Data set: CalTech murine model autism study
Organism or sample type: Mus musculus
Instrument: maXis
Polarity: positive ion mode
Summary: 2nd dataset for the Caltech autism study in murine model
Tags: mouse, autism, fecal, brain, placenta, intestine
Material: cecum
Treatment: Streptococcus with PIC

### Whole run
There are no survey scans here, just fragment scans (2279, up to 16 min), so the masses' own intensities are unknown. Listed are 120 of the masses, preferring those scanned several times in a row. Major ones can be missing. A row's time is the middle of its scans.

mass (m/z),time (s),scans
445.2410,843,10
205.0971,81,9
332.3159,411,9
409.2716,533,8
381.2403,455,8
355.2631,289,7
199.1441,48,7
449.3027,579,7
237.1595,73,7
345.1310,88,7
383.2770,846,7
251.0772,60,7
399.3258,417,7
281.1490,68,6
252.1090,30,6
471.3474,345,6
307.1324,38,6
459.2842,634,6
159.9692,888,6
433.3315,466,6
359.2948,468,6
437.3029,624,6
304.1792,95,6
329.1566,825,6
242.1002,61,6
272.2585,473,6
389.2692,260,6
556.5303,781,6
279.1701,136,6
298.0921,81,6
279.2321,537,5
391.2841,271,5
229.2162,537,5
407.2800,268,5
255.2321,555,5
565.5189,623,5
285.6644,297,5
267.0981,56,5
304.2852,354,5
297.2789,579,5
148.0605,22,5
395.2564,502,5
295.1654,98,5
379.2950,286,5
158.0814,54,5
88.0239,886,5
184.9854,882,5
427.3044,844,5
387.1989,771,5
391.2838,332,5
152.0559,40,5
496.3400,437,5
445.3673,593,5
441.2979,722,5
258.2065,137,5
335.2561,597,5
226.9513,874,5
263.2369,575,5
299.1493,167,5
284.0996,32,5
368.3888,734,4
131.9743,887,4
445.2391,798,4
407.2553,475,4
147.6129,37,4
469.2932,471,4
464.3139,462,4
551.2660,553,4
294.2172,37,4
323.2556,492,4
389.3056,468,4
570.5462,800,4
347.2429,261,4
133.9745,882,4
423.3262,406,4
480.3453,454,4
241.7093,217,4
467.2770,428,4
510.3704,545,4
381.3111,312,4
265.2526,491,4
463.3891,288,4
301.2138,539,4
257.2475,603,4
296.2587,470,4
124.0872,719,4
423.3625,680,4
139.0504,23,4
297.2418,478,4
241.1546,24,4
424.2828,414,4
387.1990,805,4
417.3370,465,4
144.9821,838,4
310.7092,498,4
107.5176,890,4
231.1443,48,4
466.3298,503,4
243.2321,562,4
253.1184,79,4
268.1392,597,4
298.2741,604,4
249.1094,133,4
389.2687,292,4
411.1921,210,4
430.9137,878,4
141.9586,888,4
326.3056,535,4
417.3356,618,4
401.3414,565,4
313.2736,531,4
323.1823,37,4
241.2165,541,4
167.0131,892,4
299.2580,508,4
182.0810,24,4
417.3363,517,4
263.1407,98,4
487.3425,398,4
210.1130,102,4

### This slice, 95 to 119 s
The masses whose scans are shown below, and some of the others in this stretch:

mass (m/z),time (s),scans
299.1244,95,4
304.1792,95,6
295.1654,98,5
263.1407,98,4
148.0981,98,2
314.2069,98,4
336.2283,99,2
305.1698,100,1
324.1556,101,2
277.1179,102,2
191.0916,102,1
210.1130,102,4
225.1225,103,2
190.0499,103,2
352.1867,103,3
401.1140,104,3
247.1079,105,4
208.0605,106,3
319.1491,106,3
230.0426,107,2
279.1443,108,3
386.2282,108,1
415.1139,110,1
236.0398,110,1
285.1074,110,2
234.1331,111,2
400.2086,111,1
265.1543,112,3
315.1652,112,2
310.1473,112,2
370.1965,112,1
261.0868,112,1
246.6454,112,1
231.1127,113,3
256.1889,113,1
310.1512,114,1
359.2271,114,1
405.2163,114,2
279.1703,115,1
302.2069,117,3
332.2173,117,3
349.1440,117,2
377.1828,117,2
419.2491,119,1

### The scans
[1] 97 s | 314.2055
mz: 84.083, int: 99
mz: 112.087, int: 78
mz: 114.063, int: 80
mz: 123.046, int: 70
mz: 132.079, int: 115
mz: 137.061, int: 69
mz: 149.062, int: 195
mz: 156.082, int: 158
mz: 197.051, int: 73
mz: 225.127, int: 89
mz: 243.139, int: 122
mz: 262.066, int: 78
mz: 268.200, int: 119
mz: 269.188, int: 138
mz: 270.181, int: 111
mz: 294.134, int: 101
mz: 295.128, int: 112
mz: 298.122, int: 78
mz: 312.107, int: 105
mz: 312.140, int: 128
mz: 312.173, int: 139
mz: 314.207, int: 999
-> Tentative composition C15H28N3O4+. This scan alone may not settle the call.

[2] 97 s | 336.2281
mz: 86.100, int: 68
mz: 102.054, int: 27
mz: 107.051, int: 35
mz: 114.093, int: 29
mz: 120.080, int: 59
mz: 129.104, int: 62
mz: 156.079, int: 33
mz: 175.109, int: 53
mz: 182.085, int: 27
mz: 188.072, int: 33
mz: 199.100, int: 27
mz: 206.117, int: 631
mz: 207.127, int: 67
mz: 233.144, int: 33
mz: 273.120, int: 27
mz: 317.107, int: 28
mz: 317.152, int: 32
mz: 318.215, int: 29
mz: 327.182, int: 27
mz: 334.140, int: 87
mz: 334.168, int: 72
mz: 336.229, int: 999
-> Ion C18H30N3O3+, likely [M+H]+ of C18H29N3O3; structure open. Class: Phenols. This scan alone may not settle the call.
Structure candidates for C18H29N3O3 [M+H]+, most likely first: CC(=O)NCCCCNCCCNC(=O)CCc1ccc(O)cc1 (in silico), p=0.20; none of these, p=0.80
Fragment ions: 336.229 C18H30N3O3+ (precursor); 206.117 C12H16NO2+; 175.109 C7H15N2O3+; 120.080 C8H10N+; 102.054 C4H8NO2+

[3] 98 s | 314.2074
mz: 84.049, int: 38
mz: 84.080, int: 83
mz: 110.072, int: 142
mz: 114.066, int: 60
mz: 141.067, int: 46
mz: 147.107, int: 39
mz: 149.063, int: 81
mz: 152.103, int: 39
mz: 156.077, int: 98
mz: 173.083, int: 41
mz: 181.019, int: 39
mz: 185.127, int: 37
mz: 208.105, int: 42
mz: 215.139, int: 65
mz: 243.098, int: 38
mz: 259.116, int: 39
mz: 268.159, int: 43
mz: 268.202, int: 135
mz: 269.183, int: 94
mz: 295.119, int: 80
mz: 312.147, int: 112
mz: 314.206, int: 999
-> Tentative composition C15H28N3O4+. This scan alone may not settle the call.

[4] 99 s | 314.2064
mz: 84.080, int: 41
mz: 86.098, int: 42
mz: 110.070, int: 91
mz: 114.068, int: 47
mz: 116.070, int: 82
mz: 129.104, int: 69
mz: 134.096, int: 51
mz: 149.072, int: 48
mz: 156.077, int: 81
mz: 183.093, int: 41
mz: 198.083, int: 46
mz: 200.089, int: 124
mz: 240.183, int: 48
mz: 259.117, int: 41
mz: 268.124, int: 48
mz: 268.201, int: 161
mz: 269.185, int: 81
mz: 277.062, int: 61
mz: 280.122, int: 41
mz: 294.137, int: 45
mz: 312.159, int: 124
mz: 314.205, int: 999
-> Tentative composition C15H28N3O4+. This scan alone may not settle the call.

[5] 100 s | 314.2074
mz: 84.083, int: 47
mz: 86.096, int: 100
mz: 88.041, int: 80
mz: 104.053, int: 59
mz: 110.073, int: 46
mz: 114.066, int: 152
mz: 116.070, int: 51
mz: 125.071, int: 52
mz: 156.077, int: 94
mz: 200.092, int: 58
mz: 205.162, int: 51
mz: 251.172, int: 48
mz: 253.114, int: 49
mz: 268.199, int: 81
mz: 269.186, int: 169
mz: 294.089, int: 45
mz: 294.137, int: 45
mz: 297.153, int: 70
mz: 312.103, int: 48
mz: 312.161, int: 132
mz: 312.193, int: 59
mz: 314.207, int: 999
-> Tentative composition C15H28N3O4+. This scan alone may not settle the call.

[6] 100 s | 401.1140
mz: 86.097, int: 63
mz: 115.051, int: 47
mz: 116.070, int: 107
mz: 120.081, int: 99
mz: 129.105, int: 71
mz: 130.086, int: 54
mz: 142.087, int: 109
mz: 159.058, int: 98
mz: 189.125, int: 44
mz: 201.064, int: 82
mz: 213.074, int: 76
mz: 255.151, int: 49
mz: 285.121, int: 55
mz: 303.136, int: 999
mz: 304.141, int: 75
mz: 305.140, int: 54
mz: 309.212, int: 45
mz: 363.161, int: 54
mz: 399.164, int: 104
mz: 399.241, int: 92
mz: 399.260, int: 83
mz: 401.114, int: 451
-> [M+H]+ of C13H25N2O8PS, probably S-acetylphosphopantotheine, CC(=O)SCCNC(=O)CCNC(=O)C(O)C(C)(C)COP(=O)(O)O.
Structure candidates for C13H25N2O8PS [M+H]+, most likely first: S-acetylphosphopantotheine, CC(=O)SCCNC(=O)CCNC(=O)C(O)C(C)(C)COP(=O)(O)O, p=0.72; none of these, p=0.28
Fragment ions: 401.114 C13H26N2O8PS+ (precursor); 303.136 C13H23N2O4S+ (*CC(C)(C)C(O)C(=O)NCCC(=O)NCCSC(C)=O); 285.121 C9H22N2O6P+; 213.074 C10H13O5+; 201.064 C4H14N2O5P+; 189.125 C8H17N2O3+; 159.058 C6H11N2OS+; 142.087 C7H12NO2+; 130.086 C6H12NO2+; 120.081 C8H10N+; 116.070 C5H10NO2+; 115.051 C4H7N2O2+; 86.097 C5H12N+

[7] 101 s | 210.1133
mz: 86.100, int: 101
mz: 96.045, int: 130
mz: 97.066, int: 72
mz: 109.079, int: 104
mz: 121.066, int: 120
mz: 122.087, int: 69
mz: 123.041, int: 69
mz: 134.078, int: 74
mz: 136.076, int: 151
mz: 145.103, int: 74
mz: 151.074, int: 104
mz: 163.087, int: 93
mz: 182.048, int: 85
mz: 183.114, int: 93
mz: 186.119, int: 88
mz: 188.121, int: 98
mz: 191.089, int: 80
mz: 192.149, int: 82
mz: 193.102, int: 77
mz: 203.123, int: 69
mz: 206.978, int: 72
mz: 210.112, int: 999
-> Ion C11H16NO3+, likely [M+H]+ of C11H15NO3; structure open.

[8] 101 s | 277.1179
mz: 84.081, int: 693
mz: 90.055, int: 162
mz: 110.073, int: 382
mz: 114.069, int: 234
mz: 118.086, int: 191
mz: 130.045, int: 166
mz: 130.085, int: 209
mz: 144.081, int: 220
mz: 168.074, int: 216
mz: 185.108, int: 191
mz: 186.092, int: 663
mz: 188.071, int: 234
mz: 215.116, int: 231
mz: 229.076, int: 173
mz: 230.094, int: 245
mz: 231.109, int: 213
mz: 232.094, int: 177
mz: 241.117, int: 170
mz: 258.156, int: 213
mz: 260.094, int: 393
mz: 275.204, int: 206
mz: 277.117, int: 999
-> Composition C14H17N2O4+; not identified further.
Fragment ions: 277.117 C14H17N2O4+ (precursor); 260.094 C14H14NO4+ (loss of NH3); 188.071 C11H10NO2+ (loss of C3H7NO2); 186.092 C12H12NO+ (loss of C2H5NO3); 185.108 C12H13N2+ (loss of C2H4O4); 144.081 C10H10N+; 118.086 C5H12NO2+; 90.055 C3H8NO2+; 84.081 C5H10N+

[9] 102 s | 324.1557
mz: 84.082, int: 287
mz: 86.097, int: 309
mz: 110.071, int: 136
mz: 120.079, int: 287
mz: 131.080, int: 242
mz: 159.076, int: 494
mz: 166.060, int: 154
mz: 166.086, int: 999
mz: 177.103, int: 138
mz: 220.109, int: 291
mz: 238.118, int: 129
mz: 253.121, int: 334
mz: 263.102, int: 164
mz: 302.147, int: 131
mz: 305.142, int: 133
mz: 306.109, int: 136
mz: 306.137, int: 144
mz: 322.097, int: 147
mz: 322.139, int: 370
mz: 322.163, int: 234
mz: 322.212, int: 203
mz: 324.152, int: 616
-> Tentative composition C15H22N3O5+. This scan alone may not settle the call.
Structure candidates for C15H21N3O5 [M+H]+, most likely first: Ser-Ala-Phe, CC(NC(=O)C(N)CO)C(=O)NC(Cc1ccccc1)C(=O)O, p=0.20; Ala-Ser-Phe, CC(N)C(=O)NC(CO)C(=O)NC(Cc1ccccc1)C(=O)O, p=0.13; Gly-Thr-Phe, CC(O)C(NC(=O)CN)C(=O)NC(Cc1ccccc1)C(=O)O, p=0.03; none of these, p=0.64
Fragment ions: 324.152 C15H22N3O5+ (precursor); 263.102 C13H15N2O4+ (loss of C2H7NO); 238.118 C11H16N3O3+ (loss of C4H6O2); 220.109 C11H14N3O2+; 177.103 C10H13N2O+; 166.086 C9H12NO2+; 166.060 C7H8N3O2+; 159.076 C6H11N2O3+; 131.080 C5H11N2O2+; 110.071 C5H8N3+; 86.097 C5H12N+; 84.082 C5H10N+

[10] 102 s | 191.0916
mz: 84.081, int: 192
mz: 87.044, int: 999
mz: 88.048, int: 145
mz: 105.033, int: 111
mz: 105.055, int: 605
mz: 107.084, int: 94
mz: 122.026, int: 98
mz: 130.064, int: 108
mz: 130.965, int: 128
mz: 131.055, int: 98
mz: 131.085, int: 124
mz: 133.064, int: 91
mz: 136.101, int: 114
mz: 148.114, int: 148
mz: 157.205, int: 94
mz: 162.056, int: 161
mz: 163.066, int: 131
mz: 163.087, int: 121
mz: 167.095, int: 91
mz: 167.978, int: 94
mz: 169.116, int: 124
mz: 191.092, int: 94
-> Low-mass fragments fit 105.055 C4H9O3+, 87.044 C4H7O2+, 84.081 C5H10N+. Commonly read as 84.081 (lysine or pipecolate immonium), though other structures fit.

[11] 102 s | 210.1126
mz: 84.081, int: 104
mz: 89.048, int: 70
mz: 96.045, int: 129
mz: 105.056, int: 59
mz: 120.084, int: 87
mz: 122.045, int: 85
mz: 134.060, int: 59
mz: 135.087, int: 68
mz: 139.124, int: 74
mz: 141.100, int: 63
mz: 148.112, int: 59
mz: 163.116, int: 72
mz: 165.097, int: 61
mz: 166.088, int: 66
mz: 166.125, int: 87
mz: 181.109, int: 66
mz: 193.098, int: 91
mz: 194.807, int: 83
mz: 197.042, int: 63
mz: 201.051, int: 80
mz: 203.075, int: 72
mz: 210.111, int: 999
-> Ion C11H16NO3+, likely [M+H]+ of C11H15NO3; structure open.

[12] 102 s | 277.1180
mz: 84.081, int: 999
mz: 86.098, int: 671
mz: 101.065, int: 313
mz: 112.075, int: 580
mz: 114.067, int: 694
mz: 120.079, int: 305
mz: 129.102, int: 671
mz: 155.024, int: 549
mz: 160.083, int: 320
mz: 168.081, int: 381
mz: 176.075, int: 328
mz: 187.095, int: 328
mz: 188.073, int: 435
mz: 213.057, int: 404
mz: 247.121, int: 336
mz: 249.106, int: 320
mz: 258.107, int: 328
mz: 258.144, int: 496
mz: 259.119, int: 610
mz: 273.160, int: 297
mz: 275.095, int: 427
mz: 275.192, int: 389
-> Ion C14H17N2O4+, likely [M+H]+ of C14H16N2O4; structure open.

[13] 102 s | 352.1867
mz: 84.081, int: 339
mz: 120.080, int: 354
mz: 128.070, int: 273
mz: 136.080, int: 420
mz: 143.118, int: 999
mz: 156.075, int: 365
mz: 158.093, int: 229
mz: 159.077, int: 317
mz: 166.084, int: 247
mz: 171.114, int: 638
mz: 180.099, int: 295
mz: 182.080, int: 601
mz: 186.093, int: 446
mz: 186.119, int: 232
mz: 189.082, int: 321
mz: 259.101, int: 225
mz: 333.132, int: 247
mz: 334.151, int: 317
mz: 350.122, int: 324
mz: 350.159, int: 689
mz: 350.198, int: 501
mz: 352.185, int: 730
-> Tentative composition C17H26N3O5+.
Structure candidates for C17H25N3O5 [M+H]+, most likely first: Gly-Leu-Tyr, CC(C)CC(NC(=O)CN)C(=O)NC(Cc1ccc(O)cc1)C(=O)O, p=0.29; Leu-Gly-Tyr, CC(C)CC(N)C(=O)NCC(=O)NC(Cc1ccc(O)cc1)C(=O)O, p=0.04; none of these, p=0.67
Fragment ions: 352.185 C17H26N3O5+ (precursor); 182.080 C9H12NO3+; 171.114 C8H15N2O2+; 159.077 C6H11N2O3+; 158.093 C6H12N3O2+; 143.118 C7H15N2O+; 128.070 C6H10NO2+; 120.080 C8H10N+; 84.081 C5H10N+

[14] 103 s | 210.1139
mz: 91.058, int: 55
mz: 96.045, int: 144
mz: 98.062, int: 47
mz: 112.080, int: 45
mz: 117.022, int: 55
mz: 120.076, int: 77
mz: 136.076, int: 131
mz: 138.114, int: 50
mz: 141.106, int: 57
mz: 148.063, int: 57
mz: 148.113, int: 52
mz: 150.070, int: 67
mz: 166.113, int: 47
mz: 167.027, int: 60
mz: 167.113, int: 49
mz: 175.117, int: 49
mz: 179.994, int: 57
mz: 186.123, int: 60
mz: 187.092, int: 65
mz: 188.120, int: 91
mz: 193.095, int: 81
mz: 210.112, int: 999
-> Tentative composition C11H16NO3+. This scan alone may not settle the call.

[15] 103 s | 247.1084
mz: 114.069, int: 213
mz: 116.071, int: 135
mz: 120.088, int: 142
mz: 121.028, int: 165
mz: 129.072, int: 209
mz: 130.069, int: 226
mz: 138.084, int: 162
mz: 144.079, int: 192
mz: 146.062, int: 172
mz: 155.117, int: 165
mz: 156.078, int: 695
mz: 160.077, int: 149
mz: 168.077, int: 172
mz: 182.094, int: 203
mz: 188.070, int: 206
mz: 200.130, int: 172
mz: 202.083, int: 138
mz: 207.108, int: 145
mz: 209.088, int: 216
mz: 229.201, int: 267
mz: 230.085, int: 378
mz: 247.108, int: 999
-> Tentative composition C13H15N2O3+.

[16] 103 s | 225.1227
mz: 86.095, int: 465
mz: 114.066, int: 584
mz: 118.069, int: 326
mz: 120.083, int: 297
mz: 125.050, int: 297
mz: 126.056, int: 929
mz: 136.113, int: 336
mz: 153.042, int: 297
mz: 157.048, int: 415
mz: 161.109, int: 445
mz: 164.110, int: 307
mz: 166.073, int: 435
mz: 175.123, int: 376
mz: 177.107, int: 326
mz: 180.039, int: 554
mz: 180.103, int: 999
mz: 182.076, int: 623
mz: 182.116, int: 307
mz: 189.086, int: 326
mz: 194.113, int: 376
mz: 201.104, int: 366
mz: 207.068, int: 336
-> Tentative composition C11H17N2O3+. Some main peaks are unassigned, so the spectrum may be mixed.

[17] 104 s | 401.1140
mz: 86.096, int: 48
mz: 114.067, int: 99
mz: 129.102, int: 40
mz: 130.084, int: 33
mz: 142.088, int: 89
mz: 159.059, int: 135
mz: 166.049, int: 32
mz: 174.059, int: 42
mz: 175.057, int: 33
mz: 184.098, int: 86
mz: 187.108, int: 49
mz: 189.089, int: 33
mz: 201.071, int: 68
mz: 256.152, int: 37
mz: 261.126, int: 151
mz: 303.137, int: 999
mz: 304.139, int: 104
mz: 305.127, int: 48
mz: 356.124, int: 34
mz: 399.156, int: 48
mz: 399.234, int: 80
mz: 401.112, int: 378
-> [M+H]+ of C13H25N2O8PS; best candidate, uncertain: S-acetylphosphopantotheine, CC(=O)SCCNC(=O)CCNC(=O)C(O)C(C)(C)COP(=O)(O)O. Class: Carboxylic acids and derivatives.
Structure candidates for C13H25N2O8PS [M+H]+, most likely first: S-acetylphosphopantotheine, CC(=O)SCCNC(=O)CCNC(=O)C(O)C(C)(C)COP(=O)(O)O, p=0.60; CC(=O)SCCNC(=O)CCNC(=O)C(O)CC(C)(C)OP(=O)(O)O, p=0.03; none of these, p=0.37
Fragment ions: 401.112 C13H26N2O8PS+ (precursor); 303.137 C13H23N2O4S+ (loss of H3PO4); 187.108 C8H15N2O3+; 184.098 C9H14NO3+; 159.059 C6H11N2OS+; 86.096 C5H12N+

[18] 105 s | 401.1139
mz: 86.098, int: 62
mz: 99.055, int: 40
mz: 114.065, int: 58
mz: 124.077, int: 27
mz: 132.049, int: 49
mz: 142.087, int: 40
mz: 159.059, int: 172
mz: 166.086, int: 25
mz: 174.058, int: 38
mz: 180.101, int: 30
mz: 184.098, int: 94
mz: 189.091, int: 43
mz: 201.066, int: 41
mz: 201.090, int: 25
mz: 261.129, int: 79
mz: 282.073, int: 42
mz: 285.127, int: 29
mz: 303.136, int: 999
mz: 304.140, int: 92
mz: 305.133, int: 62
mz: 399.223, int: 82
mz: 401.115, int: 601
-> [M+H]+ of C13H25N2O8PS; best candidate, uncertain: S-acetylphosphopantotheine, CC(=O)SCCNC(=O)CCNC(=O)C(O)C(C)(C)COP(=O)(O)O. Class: Carboxylic acids and derivatives.
Structure candidates for C13H25N2O8PS [M+H]+, most likely first: S-acetylphosphopantotheine, CC(=O)SCCNC(=O)CCNC(=O)C(O)C(C)(C)COP(=O)(O)O, p=0.61; CC(=O)SCCNC(=O)CCNC(=O)C(O)CC(C)(C)OP(=O)(O)O, p=0.03; none of these, p=0.36
Fragment ions: 401.115 C13H26N2O8PS+ (precursor); 303.136 C13H23N2O4S+ (loss of H3PO4); 282.073 C9H17NO7P+; 261.129 C11H21N2O3S+; 201.066 C11H9N2O2+; 189.091 C12H13O2+; 184.098 C9H14NO3+; 159.059 C6H11N2OS+; 132.049 C5H10NOS+; 99.055 C4H7N2O+

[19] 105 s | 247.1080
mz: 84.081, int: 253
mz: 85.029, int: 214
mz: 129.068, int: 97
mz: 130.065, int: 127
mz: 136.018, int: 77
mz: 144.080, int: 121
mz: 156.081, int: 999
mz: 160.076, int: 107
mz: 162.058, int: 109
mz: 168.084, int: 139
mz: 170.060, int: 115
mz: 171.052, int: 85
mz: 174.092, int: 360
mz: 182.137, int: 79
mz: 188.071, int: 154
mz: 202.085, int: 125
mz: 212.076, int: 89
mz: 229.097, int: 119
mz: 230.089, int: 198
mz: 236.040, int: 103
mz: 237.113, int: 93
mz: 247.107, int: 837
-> Ion C13H15N2O3+, likely [M+H]+ of C13H14N2O3; structure open.
Fragment ions: 247.107 C13H15N2O3+ (precursor); 229.097 C13H13N2O2+ (loss of H2O); 202.085 C12H12NO2+ (loss of CH3NO); 188.071 C11H10NO2+ (loss of C2H5NO); 174.092 C11H12NO+ (loss of C2H3NO2); 170.060 C11H8NO+ (loss of C2H7NO2); 160.076 C10H10NO+ (loss of C3H5NO2); 156.081 C11H10N+ (loss of C2H5NO3); 144.080 C10H10N+; 130.065 C9H8N+; 85.029 C4H5O2+; 84.081 C5H10N+

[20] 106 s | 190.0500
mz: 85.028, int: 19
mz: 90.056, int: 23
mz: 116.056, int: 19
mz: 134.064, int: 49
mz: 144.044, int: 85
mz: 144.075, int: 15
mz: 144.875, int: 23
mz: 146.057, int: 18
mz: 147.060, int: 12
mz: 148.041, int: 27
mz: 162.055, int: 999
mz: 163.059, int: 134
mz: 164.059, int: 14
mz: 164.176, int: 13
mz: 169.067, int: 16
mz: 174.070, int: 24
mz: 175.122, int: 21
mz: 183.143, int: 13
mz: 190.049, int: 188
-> [M+H]+ of C10H7NO3, probably Kynurenic acid, O=C(O)c1cc(=O)c2ccccc2[nH]1. This scan alone may not settle the call.
Structure candidates for C10H7NO3 [M+H]+, most likely first: Kynurenic acid, O=C(O)c1cc(=O)c2ccccc2[nH]1, p=0.74; 8-hydroxy-2-quinolinecarboxylic acid, O=C(O)c1ccc2cccc(O)c2n1, p=0.05; none of these, p=0.21
Fragment ions: 190.049 C10H8NO3+ (precursor); 162.055 C9H8NO2+ (loss of CO); 144.044 C9H6NO+ (loss of CH2O2)

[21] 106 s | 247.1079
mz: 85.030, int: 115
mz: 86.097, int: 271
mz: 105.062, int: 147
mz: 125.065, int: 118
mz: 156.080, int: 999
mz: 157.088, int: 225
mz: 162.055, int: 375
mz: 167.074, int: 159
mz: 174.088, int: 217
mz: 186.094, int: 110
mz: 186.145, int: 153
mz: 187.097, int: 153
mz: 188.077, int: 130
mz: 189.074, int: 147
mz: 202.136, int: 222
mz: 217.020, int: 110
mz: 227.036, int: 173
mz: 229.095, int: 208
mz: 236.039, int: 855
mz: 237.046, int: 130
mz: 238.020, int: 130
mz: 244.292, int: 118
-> Ion C13H15N2O3+, likely [M+H]+ of C13H14N2O3; structure open.

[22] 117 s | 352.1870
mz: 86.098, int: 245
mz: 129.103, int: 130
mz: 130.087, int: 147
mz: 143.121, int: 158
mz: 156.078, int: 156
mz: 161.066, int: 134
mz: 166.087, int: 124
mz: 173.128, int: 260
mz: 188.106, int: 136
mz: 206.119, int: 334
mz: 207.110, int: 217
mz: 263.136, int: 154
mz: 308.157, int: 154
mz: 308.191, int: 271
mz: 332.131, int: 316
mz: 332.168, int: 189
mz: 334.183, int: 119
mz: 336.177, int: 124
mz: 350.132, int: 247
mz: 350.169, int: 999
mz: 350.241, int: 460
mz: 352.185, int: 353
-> Low-mass fragments fit 129.103 C6H13N2O+.

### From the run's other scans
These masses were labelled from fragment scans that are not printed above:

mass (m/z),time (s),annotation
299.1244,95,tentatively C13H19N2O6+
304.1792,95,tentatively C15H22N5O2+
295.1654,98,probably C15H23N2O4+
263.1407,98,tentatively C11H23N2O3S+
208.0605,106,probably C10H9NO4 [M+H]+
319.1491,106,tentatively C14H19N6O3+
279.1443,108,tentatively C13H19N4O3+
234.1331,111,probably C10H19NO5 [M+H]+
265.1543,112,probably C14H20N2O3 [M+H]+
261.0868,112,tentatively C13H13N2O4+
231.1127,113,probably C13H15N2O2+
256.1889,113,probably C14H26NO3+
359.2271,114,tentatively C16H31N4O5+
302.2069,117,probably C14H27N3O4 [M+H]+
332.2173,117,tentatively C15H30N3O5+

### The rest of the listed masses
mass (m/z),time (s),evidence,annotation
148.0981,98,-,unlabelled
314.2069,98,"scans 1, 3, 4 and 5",tentatively C15H28N3O4+
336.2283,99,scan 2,probably C18H29N3O3 [M+H]+
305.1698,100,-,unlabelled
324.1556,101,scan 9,tentatively C15H22N3O5+
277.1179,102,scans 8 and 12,probably C14H16N2O4 [M+H]+
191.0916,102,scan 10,unlabelled
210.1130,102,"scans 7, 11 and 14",probably C11H15NO3 [M+H]+
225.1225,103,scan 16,tentatively C11H17N2O3+ (the spectrum may be mixed)
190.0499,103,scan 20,"likely Kynurenic acid, C10H7NO3 [M+H]+"
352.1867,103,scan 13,tentatively C17H26N3O5+
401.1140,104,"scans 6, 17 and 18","likely S-acetylphosphopantotheine, C13H25N2O8PS [M+H]+"
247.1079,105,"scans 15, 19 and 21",probably C13H14N2O3 [M+H]+
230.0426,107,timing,probably [M+Na]+ of the molecule that gives 208.0605 (C10H9NO4)
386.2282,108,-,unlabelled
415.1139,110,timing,probably [2M+H]+ of the molecule that gives 208.0605 (C10H9NO4)
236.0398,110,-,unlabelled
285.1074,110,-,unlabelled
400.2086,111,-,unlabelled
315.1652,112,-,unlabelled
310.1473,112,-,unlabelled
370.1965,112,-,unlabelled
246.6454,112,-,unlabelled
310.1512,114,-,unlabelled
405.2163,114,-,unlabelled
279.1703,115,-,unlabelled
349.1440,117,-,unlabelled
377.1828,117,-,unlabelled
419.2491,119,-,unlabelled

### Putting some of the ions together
- At 106 s, 3 masses probably come from one molecule, C10H9NO4: 208.0605 [M+H]+, 230.0426 [M+Na]+ and 415.1139 [2M+H]+.